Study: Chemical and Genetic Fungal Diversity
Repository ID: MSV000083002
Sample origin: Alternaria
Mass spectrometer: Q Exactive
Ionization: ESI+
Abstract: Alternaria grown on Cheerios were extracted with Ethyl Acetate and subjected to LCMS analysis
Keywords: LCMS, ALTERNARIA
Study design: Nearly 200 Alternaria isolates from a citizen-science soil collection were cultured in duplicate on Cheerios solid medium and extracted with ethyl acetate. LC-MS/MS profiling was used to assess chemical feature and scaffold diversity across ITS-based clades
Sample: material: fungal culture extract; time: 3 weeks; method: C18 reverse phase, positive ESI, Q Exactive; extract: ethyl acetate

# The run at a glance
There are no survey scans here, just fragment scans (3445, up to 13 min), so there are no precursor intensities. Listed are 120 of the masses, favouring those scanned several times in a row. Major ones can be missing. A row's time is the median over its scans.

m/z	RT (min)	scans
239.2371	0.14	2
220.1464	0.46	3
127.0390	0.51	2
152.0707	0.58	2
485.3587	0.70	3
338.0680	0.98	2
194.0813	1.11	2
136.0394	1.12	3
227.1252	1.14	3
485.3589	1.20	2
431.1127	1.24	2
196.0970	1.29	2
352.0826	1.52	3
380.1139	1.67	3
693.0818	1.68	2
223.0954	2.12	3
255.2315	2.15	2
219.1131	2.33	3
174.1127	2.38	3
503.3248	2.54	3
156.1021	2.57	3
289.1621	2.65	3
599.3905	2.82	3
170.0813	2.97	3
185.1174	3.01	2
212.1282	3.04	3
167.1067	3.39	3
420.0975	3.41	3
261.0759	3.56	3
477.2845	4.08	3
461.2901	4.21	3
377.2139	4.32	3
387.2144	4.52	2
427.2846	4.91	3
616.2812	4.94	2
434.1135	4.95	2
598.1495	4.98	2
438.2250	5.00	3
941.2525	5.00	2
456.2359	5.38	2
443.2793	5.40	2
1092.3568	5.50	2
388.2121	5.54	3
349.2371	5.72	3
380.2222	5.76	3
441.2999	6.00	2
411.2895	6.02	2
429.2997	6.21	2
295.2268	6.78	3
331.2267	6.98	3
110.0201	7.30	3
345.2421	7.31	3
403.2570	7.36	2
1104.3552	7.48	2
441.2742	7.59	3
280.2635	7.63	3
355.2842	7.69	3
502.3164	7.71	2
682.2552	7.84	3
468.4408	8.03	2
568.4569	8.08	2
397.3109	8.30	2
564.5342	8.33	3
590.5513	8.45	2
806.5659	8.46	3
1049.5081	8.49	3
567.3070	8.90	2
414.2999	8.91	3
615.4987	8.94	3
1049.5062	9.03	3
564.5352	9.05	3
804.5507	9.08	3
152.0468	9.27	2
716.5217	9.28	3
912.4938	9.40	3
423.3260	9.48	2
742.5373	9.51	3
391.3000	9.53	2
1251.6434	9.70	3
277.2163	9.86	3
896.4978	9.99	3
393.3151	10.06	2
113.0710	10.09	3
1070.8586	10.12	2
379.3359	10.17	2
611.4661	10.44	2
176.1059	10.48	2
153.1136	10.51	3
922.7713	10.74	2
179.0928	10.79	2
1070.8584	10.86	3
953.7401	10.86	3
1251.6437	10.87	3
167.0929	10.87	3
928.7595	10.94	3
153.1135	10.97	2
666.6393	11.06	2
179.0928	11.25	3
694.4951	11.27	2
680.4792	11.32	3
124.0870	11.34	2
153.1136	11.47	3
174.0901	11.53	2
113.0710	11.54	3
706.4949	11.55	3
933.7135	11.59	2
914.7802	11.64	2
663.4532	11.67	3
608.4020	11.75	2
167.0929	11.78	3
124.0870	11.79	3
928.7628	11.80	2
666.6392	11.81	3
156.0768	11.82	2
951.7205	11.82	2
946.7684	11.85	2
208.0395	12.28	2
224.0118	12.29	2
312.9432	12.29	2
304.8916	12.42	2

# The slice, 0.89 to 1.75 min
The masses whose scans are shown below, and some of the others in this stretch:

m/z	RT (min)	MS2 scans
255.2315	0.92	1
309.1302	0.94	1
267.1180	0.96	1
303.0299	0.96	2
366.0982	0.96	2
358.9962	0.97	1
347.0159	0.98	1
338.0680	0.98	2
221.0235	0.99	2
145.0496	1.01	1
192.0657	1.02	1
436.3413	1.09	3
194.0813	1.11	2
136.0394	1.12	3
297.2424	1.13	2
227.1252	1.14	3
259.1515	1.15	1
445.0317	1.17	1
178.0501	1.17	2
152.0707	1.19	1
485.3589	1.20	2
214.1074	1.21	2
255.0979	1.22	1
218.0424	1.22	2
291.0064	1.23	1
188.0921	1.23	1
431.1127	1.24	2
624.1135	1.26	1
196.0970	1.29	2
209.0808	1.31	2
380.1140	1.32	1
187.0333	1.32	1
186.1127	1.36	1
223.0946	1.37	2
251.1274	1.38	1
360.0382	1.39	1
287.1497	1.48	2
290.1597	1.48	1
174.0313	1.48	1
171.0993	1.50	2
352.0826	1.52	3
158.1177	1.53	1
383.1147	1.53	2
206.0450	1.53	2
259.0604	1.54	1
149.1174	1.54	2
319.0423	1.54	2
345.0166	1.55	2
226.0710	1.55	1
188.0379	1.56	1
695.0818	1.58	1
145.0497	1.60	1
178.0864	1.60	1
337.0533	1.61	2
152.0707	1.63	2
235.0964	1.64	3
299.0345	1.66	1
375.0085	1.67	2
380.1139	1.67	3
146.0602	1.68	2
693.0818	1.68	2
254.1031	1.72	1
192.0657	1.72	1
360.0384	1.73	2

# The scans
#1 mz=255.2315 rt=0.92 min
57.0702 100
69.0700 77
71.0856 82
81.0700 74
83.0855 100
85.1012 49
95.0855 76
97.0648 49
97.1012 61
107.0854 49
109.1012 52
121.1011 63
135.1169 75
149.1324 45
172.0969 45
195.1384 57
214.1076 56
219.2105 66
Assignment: The ion is C16H31O2+. Likely class: Fatty Acyls.
Annotated peaks: 219.2105: C16H27+ loss of 2 H2O; 135.1169: C10H15+; 121.1011: C9H13+; 109.1012: C8H13+; 107.0854: C8H11+; 97.1012: C7H13+; 97.0648: C6H9O+; 95.0855: C7H11+; 85.1012: C6H13+; 83.0855: C6H11+; 81.0700: C6H9+; 71.0856: C5H11+; 69.0700: C5H9+; 57.0702: C4H9+

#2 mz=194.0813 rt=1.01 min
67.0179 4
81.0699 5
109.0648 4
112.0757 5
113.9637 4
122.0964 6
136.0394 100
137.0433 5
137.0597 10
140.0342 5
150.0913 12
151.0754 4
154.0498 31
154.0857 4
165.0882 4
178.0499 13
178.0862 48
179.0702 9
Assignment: The ion is C10H12NO3+.
Annotated peaks: 178.0499: C9H8NO3+ loss of CH4; 154.0498: C7H8NO3+ loss of C3H4; 151.0754: C9H11O2+ loss of HNCO; 150.0913: C9H12NO+ loss of CO2; 140.0342: C6H6NO3+ loss of C4H6; 137.0597: C8H9O2+ loss of C2H3NO; 136.0394: C7H6NO2+ loss of C3H6O; 122.0964: C8H12N+ loss of C2O3; 112.0757: C6H10NO+ loss of C4H2O2; 109.0648: C7H9O+ loss of C3H3NO2; 81.0699: C6H9+

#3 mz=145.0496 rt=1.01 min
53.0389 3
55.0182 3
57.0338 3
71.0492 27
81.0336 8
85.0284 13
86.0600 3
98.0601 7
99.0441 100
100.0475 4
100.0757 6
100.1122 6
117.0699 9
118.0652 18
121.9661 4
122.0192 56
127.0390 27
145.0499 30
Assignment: The ion is C6H9O4+.
Annotated peaks: 145.0499: C6H9O4+ precursor; 127.0390: C6H7O3+ loss of H2O; 99.0441: C5H7O2+ loss of CH2O2; 85.0284: C4H5O2+ loss of C2H4O2; 81.0336: C5H5O+ loss of CH2O2 + H2O; 71.0492: C4H7O+ loss of C2H2O3

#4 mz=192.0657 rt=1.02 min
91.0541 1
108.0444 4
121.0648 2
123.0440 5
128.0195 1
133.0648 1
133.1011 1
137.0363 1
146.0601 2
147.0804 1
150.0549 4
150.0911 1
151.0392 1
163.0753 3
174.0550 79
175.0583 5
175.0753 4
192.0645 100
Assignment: The ion is C10H10NO3+.
Annotated peaks: 192.0645: C10H10NO3+ precursor; 174.0550: C10H8NO2+ loss of H2O; 150.0549: C8H8NO2+ loss of C2H2O; 123.0440: C7H7O2+ loss of C3H3NO; 108.0444: C6H6NO+ loss of C4H4O2

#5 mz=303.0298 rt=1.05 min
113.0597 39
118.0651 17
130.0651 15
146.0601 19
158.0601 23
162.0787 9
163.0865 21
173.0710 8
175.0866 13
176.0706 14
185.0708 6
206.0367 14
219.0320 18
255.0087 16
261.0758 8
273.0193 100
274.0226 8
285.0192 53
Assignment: C12H13Cl2N2O3+; most likely C12H12Cl2N2O3 as [M+H]+. No structure assigned.
Annotated peaks: 285.0192: C12H11Cl2N2O2+ loss of H2O; 273.0193: C11H11Cl2N2O2+ loss of CH2O; 255.0087: C11H9Cl2N2O+ loss of CH4O2; 219.0320: C11H8ClN2O+; 206.0367: C11H9ClNO+ loss of CH4ClNO2; 185.0708: C11H9N2O+; 176.0706: C10H10NO2+; 175.0866: C10H11N2O+; 173.0710: C10H9N2O+; 163.0865: C9H11N2O+; 158.0601: C10H8NO+; 146.0601: C9H8NO+; 130.0651: C9H8N+; 118.0651: C8H8N+; 113.0597: C6H9O2+

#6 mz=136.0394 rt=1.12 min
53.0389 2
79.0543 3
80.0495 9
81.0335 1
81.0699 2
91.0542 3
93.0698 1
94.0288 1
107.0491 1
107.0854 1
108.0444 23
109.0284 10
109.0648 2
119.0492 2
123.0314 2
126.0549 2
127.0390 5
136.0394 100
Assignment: The ion is C7H6NO2+.
Annotated peaks: 136.0394: C7H6NO2+ precursor; 109.0284: C6H5O2+ loss of HCN; 108.0444: C6H6NO+ loss of CO; 94.0288: C5H4NO+ loss of C2H2O; 81.0335: C5H5O+ loss of C2HNO; 80.0495: C5H6N+ loss of C2O2; 53.0389: C4H5+ loss of C3HNO2

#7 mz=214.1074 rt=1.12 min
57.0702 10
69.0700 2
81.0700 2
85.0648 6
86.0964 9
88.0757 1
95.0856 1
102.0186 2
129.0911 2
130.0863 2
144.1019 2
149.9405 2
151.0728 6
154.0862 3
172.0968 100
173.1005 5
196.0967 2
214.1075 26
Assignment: The ion is C10H16NO4+.
Annotated peaks: 214.1075: C10H16NO4+ precursor; 172.0968: C8H14NO3+ loss of C2H2O; 86.0964: C5H12N+; 85.0648: C5H9O+; 57.0702: C4H9+

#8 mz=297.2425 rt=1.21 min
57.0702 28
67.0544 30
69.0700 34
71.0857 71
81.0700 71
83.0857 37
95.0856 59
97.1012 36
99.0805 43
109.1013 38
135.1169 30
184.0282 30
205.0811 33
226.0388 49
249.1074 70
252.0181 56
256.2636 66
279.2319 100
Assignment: The ion is C18H33O3+.
Annotated peaks: 279.2319: C18H31O2+ loss of H2O; 135.1169: C10H15+; 109.1013: C8H13+; 99.0805: C6H11O+; 97.1012: C7H13+; 95.0856: C7H11+; 83.0857: C6H11+; 81.0700: C6H9+; 71.0857: C5H11+; 69.0700: C5H9+; 67.0544: C5H7+; 57.0702: C4H9+

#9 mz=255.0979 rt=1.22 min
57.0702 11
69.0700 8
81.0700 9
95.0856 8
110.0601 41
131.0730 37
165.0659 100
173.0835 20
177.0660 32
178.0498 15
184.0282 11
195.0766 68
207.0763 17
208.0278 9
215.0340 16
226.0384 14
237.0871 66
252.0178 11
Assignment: The ion is C11H15N2O5+. Likely class: Benzene and substituted derivatives.
Annotated peaks: 237.0871: C11H13N2O4+ loss of H2O; 207.0763: C10H11N2O3+ loss of CH4O2; 195.0766: C9H11N2O3+ loss of C2H4O2; 178.0498: C9H8NO3+ loss of C2H7NO2; 177.0660: C9H9N2O2+ loss of C2H6O3; 165.0659: C8H9N2O2+ loss of C3H6O3; 131.0730: C9H9N+•; 110.0601: C6H8NO+; 95.0856: C7H11+; 81.0700: C6H9+; 69.0700: C5H9+; 57.0702: C4H9+

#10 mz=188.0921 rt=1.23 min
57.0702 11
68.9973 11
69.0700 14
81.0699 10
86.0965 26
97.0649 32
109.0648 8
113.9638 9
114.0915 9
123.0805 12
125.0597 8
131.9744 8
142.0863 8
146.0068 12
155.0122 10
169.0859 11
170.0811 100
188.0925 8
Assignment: The ion is C8H14NO4+.
Annotated peaks: 188.0925: C8H14NO4+ precursor; 170.0811: C8H12NO3+ loss of H2O; 142.0863: C7H12NO2+ loss of CH2O2; 125.0597: C7H9O2+ loss of CH5NO2; 114.0915: C6H12NO+ loss of C2H2O3; 109.0648: C7H9O+ loss of CH5NO3; 97.0649: C6H9O+ loss of C2H5NO3; 86.0965: C5H12N+; 81.0699: C6H9+; 69.0700: C5H9+; 68.9973: C3HO2+; 57.0702: C4H9+

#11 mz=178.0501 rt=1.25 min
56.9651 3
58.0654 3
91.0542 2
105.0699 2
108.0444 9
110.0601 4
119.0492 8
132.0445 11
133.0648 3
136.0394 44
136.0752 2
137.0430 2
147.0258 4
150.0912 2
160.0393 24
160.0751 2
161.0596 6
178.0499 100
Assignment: The ion is C9H8NO3+.
Annotated peaks: 178.0499: C9H8NO3+ precursor; 160.0393: C9H6NO2+ loss of H2O; 136.0394: C7H6NO2+ loss of C2H2O; 132.0445: C8H6NO+ loss of CH2O2; 119.0492: C8H7O+ loss of CHNO2; 108.0444: C6H6NO+ loss of C3H2O2; 91.0542: C7H7+ loss of C2HNO3

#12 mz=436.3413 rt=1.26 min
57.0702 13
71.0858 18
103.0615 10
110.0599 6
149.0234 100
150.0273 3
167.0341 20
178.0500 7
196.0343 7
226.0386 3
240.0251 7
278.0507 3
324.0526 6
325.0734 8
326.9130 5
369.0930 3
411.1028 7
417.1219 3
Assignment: C26H46NO4+; most likely C26H42O4 as [M+NH4]+. No structure assigned. Likely class: Benzene and substituted derivatives.
Annotated peaks: 178.0500: C9H8NO3+; 167.0341: C8H7O4+; 149.0234: C8H5O3+; 71.0858: C5H11+; 57.0702: C4H9+

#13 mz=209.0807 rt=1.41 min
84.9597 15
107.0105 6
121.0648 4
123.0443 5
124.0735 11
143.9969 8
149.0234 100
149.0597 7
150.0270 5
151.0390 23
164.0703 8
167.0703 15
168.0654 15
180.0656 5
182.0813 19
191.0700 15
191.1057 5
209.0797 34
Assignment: The ion is C11H13O4+.
Annotated peaks: 209.0797: C11H13O4+ precursor; 191.0700: C11H11O3+ loss of H2O; 167.0703: C9H11O3+ loss of C2H2O; 151.0390: C8H7O3+ loss of C3H6O; 149.0597: C9H9O2+ loss of C2H4O2; 149.0234: C8H5O3+ loss of C3H8O; 123.0443: C7H7O2+ loss of C4H6O2; 121.0648: C8H9O+ loss of C3H4O3

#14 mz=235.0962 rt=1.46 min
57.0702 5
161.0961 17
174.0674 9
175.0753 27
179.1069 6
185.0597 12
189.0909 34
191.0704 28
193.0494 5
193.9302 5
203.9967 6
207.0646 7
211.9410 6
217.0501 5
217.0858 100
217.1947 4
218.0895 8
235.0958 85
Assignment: C13H15O4+; most likely C13H14O4 as [M+H]+. No structure assigned.
Annotated peaks: 235.0958: C13H15O4+ precursor; 217.0858: C13H13O3+ loss of H2O; 207.0646: C11H11O4+ loss of C2H4; 193.0494: C10H9O4+ loss of C3H6; 191.0704: C11H11O3+ loss of C2H4O; 189.0909: C12H13O2+ loss of CH2O2; 185.0597: C12H9O2+; 179.1069: C11H15O2+ loss of C2O2; 175.0753: C11H11O2+ loss of C2H4O2; 161.0961: C11H13O+ loss of C2H2O3; 57.0702: C4H9+

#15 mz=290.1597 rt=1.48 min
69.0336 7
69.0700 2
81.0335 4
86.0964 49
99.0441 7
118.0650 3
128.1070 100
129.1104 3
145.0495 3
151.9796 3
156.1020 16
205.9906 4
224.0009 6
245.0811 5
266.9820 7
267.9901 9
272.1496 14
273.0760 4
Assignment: C13H24NO6+; most likely C13H23NO6 as [M+H]+. No structure assigned.
Annotated peaks: 272.1496: C13H22NO5+ loss of H2O; 156.1020: C8H14NO2+; 128.1070: C7H14NO+; 99.0441: C5H7O2+; 86.0964: C5H12N+; 69.0336: C4H5O+

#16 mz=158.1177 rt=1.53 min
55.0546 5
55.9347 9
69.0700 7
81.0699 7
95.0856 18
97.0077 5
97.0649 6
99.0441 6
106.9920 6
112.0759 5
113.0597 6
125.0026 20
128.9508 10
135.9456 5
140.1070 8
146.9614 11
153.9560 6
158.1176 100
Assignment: The ion is C8H16NO2+.
Annotated peaks: 158.1176: C8H16NO2+ precursor; 140.1070: C8H14NO+ loss of H2O; 113.0597: C6H9O2+ loss of C2H7N; 112.0759: C6H10NO+ loss of C2H6O; 99.0441: C5H7O2+ loss of C3H9N; 97.0649: C6H9O+ loss of C2H7NO; 95.0856: C7H11+ loss of CH5NO2; 81.0699: C6H9+ loss of C2H7NO2; 69.0700: C5H9+ loss of C3H7NO2; 55.0546: C4H7+

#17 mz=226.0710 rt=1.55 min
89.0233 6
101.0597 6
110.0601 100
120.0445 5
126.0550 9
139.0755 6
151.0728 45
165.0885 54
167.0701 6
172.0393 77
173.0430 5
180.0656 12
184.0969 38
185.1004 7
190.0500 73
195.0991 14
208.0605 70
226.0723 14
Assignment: C10H12NO5+; most likely C10H11NO5 as [M+H]+. No structure assigned.
Possible structures for C10H11NO5 [M+H]+ (probability): O=C(O)CC(O)C(=O)Nc1ccccc1O (in silico) 7%; O=C(CC(O)C(=O)O)Nc1ccccc1O (in silico) 3%; none of these 90%
Annotated peaks: 226.0723: C10H12NO5+ precursor; 208.0605: C10H10NO4+ loss of H2O; 190.0500: C10H8NO3+ loss of 2 H2O; 180.0656: C9H10NO3+ loss of CH2O2; 172.0393: C10H6NO2+ loss of 3 H2O; 167.0701: C9H11O3+ loss of CHNO2; 139.0755: C8H11O2+ loss of C2HNO3; 126.0550: C6H8NO2+; 120.0445: C7H6NO+; 110.0601: C6H8NO+; 101.0597: C5H9O2+; 89.0233: C3H5O3+

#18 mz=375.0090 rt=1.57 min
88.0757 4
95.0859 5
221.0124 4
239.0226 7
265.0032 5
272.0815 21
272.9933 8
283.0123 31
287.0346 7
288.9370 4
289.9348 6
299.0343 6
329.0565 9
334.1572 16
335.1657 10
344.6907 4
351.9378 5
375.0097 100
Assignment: Low-mass fragments fit 95.0859 C7H11+, 88.0757 C4H10NO+.

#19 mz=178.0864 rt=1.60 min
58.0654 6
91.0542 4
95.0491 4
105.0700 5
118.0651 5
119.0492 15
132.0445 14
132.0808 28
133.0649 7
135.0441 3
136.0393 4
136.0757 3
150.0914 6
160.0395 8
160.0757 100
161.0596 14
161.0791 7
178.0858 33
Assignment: The ion is C10H12NO2+.
Possible structures for C10H11NO2 [M+H]+ (probability): 5-Hydroxytryptophol, OCCc1c[nH]c2ccc(O)cc12 11%; 2-(1H-indol-3-yl)ethane-1,1-diol, OC(O)Cc1c[nH]c2ccccc12 4%; none of these 85%
Annotated peaks: 178.0858: C10H12NO2+ precursor; 161.0596: C10H9O2+ loss of NH3; 160.0757: C10H10NO+ loss of H2O; 150.0914: C9H12NO+ loss of CO; 133.0649: C9H9O+ loss of CH3NO; 132.0808: C9H10N+ loss of CH2O2; 132.0445: C8H6NO+ loss of C2H6O; 119.0492: C8H7O+ loss of C2H5NO; 118.0651: C8H8N+ loss of C2H4O2; 105.0700: C8H9+ loss of C2H3NO2; 95.0491: C6H7O+ loss of C4H5NO; 58.0654: C3H8N+

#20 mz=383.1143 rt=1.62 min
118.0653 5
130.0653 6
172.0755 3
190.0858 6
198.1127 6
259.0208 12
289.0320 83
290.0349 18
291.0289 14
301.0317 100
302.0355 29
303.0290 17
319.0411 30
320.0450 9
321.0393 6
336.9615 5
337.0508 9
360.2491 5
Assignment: Low-mass fragments fit 130.0653 C9H8N+, 118.0653 C8H8N+.

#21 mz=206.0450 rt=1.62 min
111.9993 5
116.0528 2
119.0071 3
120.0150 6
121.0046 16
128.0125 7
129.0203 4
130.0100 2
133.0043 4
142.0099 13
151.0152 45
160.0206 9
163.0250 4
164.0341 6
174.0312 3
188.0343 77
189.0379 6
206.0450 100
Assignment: The ion is C10H8NO4+. A better scan would help confirm this.

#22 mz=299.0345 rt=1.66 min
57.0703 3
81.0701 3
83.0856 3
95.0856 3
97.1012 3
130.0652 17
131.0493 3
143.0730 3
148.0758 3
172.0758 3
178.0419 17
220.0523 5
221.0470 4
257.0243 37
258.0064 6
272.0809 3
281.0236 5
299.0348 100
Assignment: C13H13Cl2N2O2+; most likely C13H12Cl2N2O2 as [M+H]+. No structure assigned.
Annotated peaks: 299.0348: C13H13Cl2N2O2+ precursor; 281.0236: C13H11Cl2N2O+ loss of H2O; 257.0243: C11H11Cl2N2O+ loss of C2H2O; 221.0470: C11H10ClN2O+ loss of C2H3ClO; 220.0523: C12H11ClNO+ loss of CH2ClNO; 178.0419: C10H9ClN+; 172.0758: C11H10NO+; 148.0758: C9H10NO+; 131.0493: C9H7O+; 130.0652: C9H8N+; 95.0856: C7H11+; 83.0856: C6H11+; 81.0701: C6H9+; 57.0703: C4H9+

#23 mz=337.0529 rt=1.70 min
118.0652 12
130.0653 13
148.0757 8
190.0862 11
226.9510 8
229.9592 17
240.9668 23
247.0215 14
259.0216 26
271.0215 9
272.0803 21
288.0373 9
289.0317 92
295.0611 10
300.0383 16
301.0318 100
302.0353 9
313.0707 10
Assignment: Likely metal adduct ion.

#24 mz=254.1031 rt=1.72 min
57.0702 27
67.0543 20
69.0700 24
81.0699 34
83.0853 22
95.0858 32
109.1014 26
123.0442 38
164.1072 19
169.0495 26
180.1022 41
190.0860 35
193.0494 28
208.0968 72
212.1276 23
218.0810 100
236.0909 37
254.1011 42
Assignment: The ion is C12H16NO5+.
Possible structures for C12H15NO5 [M+H]+ (probability): O=Cc1ccc2n1CC1(CC(O)C(O)CO1)OC2 12%; none of these 88%
Annotated peaks: 254.1011: C12H16NO5+ precursor; 236.0909: C12H14NO4+ loss of H2O; 218.0810: C12H12NO3+ loss of 2 H2O; 208.0968: C11H14NO3+ loss of CH2O2; 193.0494: C10H9O4+ loss of C2H7NO; 190.0860: C11H12NO2+ loss of CH2O2 + H2O; 180.1022: C10H14NO2+ loss of C2H2O3; 169.0495: C8H9O4+ loss of C4H7NO; 164.1072: C10H14NO+ loss of C2H2O4; 123.0442: C7H7O2+; 109.1014: C8H13+; 95.0858: C7H11+; 83.0853: C6H11+; 81.0699: C6H9+; 69.0700: C5H9+; 67.0543: C5H7+; 57.0702: C4H9+

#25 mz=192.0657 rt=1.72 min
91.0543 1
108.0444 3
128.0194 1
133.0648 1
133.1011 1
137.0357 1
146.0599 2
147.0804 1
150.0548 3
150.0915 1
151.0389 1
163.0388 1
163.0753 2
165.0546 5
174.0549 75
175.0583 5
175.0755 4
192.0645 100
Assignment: The ion is C10H10NO3+.
Annotated peaks: 192.0645: C10H10NO3+ precursor; 174.0549: C10H8NO2+ loss of H2O; 165.0546: C9H9O3+ loss of HCN; 150.0548: C8H8NO2+ loss of C2H2O; 108.0444: C6H6NO+ loss of C4H4O2

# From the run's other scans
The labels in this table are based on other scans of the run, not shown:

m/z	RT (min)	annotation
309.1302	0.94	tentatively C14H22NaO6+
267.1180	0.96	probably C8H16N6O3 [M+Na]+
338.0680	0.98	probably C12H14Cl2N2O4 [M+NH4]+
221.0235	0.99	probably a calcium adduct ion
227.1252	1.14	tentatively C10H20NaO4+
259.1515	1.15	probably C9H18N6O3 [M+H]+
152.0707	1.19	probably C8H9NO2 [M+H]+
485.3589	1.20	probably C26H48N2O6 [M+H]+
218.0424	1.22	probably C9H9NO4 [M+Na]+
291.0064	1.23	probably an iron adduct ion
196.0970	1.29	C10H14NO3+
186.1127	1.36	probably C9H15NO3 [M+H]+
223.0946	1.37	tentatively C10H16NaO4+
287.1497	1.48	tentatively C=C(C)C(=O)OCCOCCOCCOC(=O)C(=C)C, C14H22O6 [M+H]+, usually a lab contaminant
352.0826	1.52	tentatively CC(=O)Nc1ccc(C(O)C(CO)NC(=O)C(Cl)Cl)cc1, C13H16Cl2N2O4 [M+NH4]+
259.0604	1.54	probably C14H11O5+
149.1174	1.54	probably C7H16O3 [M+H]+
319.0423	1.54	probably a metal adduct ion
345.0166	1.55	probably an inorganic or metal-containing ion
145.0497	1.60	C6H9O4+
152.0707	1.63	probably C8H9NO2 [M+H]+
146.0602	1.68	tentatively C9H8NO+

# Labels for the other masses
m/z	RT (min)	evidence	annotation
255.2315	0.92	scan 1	C16H31O2+
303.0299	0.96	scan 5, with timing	probably [M+H-H2O]+ of the molecule that gives 338.0680 (C12H14Cl2N2O4)
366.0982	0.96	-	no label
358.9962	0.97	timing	probably [M+K]+ of the molecule that gives 338.0680 (C12H14Cl2N2O4)
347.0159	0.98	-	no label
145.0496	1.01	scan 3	C6H9O4+
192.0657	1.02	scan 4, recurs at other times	C10H10NO3+ (perhaps background, or a peak's tail)
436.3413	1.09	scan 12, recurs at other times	probably C26H42O4 [M+NH4]+ (perhaps background, or a peak's tail)
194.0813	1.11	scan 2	C10H12NO3+
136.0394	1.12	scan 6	C7H6NO2+
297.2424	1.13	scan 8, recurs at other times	C18H33O3+ (perhaps background, or a peak's tail)
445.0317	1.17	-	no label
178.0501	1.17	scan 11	C9H8NO3+
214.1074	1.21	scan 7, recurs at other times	C10H16NO4+ (perhaps background, or a peak's tail)
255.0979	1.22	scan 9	C11H15N2O5+
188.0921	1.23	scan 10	C8H14NO4+
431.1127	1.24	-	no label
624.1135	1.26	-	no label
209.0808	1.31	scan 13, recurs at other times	C11H13O4+ (perhaps background, or a peak's tail)
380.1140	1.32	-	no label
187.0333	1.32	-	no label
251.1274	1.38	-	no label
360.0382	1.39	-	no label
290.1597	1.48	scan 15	probably C13H23NO6 [M+H]+
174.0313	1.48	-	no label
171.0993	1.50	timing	probably [M+Na]+ of the molecule that gives 149.1174 (C7H16O3)
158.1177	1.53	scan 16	C8H16NO2+
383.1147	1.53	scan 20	no label
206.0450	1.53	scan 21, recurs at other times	probably C10H8NO4+ (perhaps background, or a peak's tail)
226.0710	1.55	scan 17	probably C10H11NO5 [M+H]+
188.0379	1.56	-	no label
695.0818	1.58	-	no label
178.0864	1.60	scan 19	C10H12NO2+
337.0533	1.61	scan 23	probably a metal adduct ion
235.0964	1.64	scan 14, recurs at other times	probably C13H14O4 [M+H]+ (perhaps background, or a peak's tail)
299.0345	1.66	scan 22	probably C13H12Cl2N2O2 [M+H]+
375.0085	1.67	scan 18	no label
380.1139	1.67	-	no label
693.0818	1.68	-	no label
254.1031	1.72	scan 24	C12H16NO5+
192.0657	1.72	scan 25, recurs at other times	C10H10NO3+ (perhaps background, or a peak's tail)
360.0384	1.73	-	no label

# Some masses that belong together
- At 0.98 min, 3 masses probably come from one molecule, C12H14Cl2N2O4: 338.0680 [M+NH4]+, 358.9962 [M+K]+ and 303.0299 [M+H-H2O]+.
- At 1.54 min, 2 masses probably come from one molecule, C7H16O3: 149.1174 [M+H]+ and 171.0993 [M+Na]+.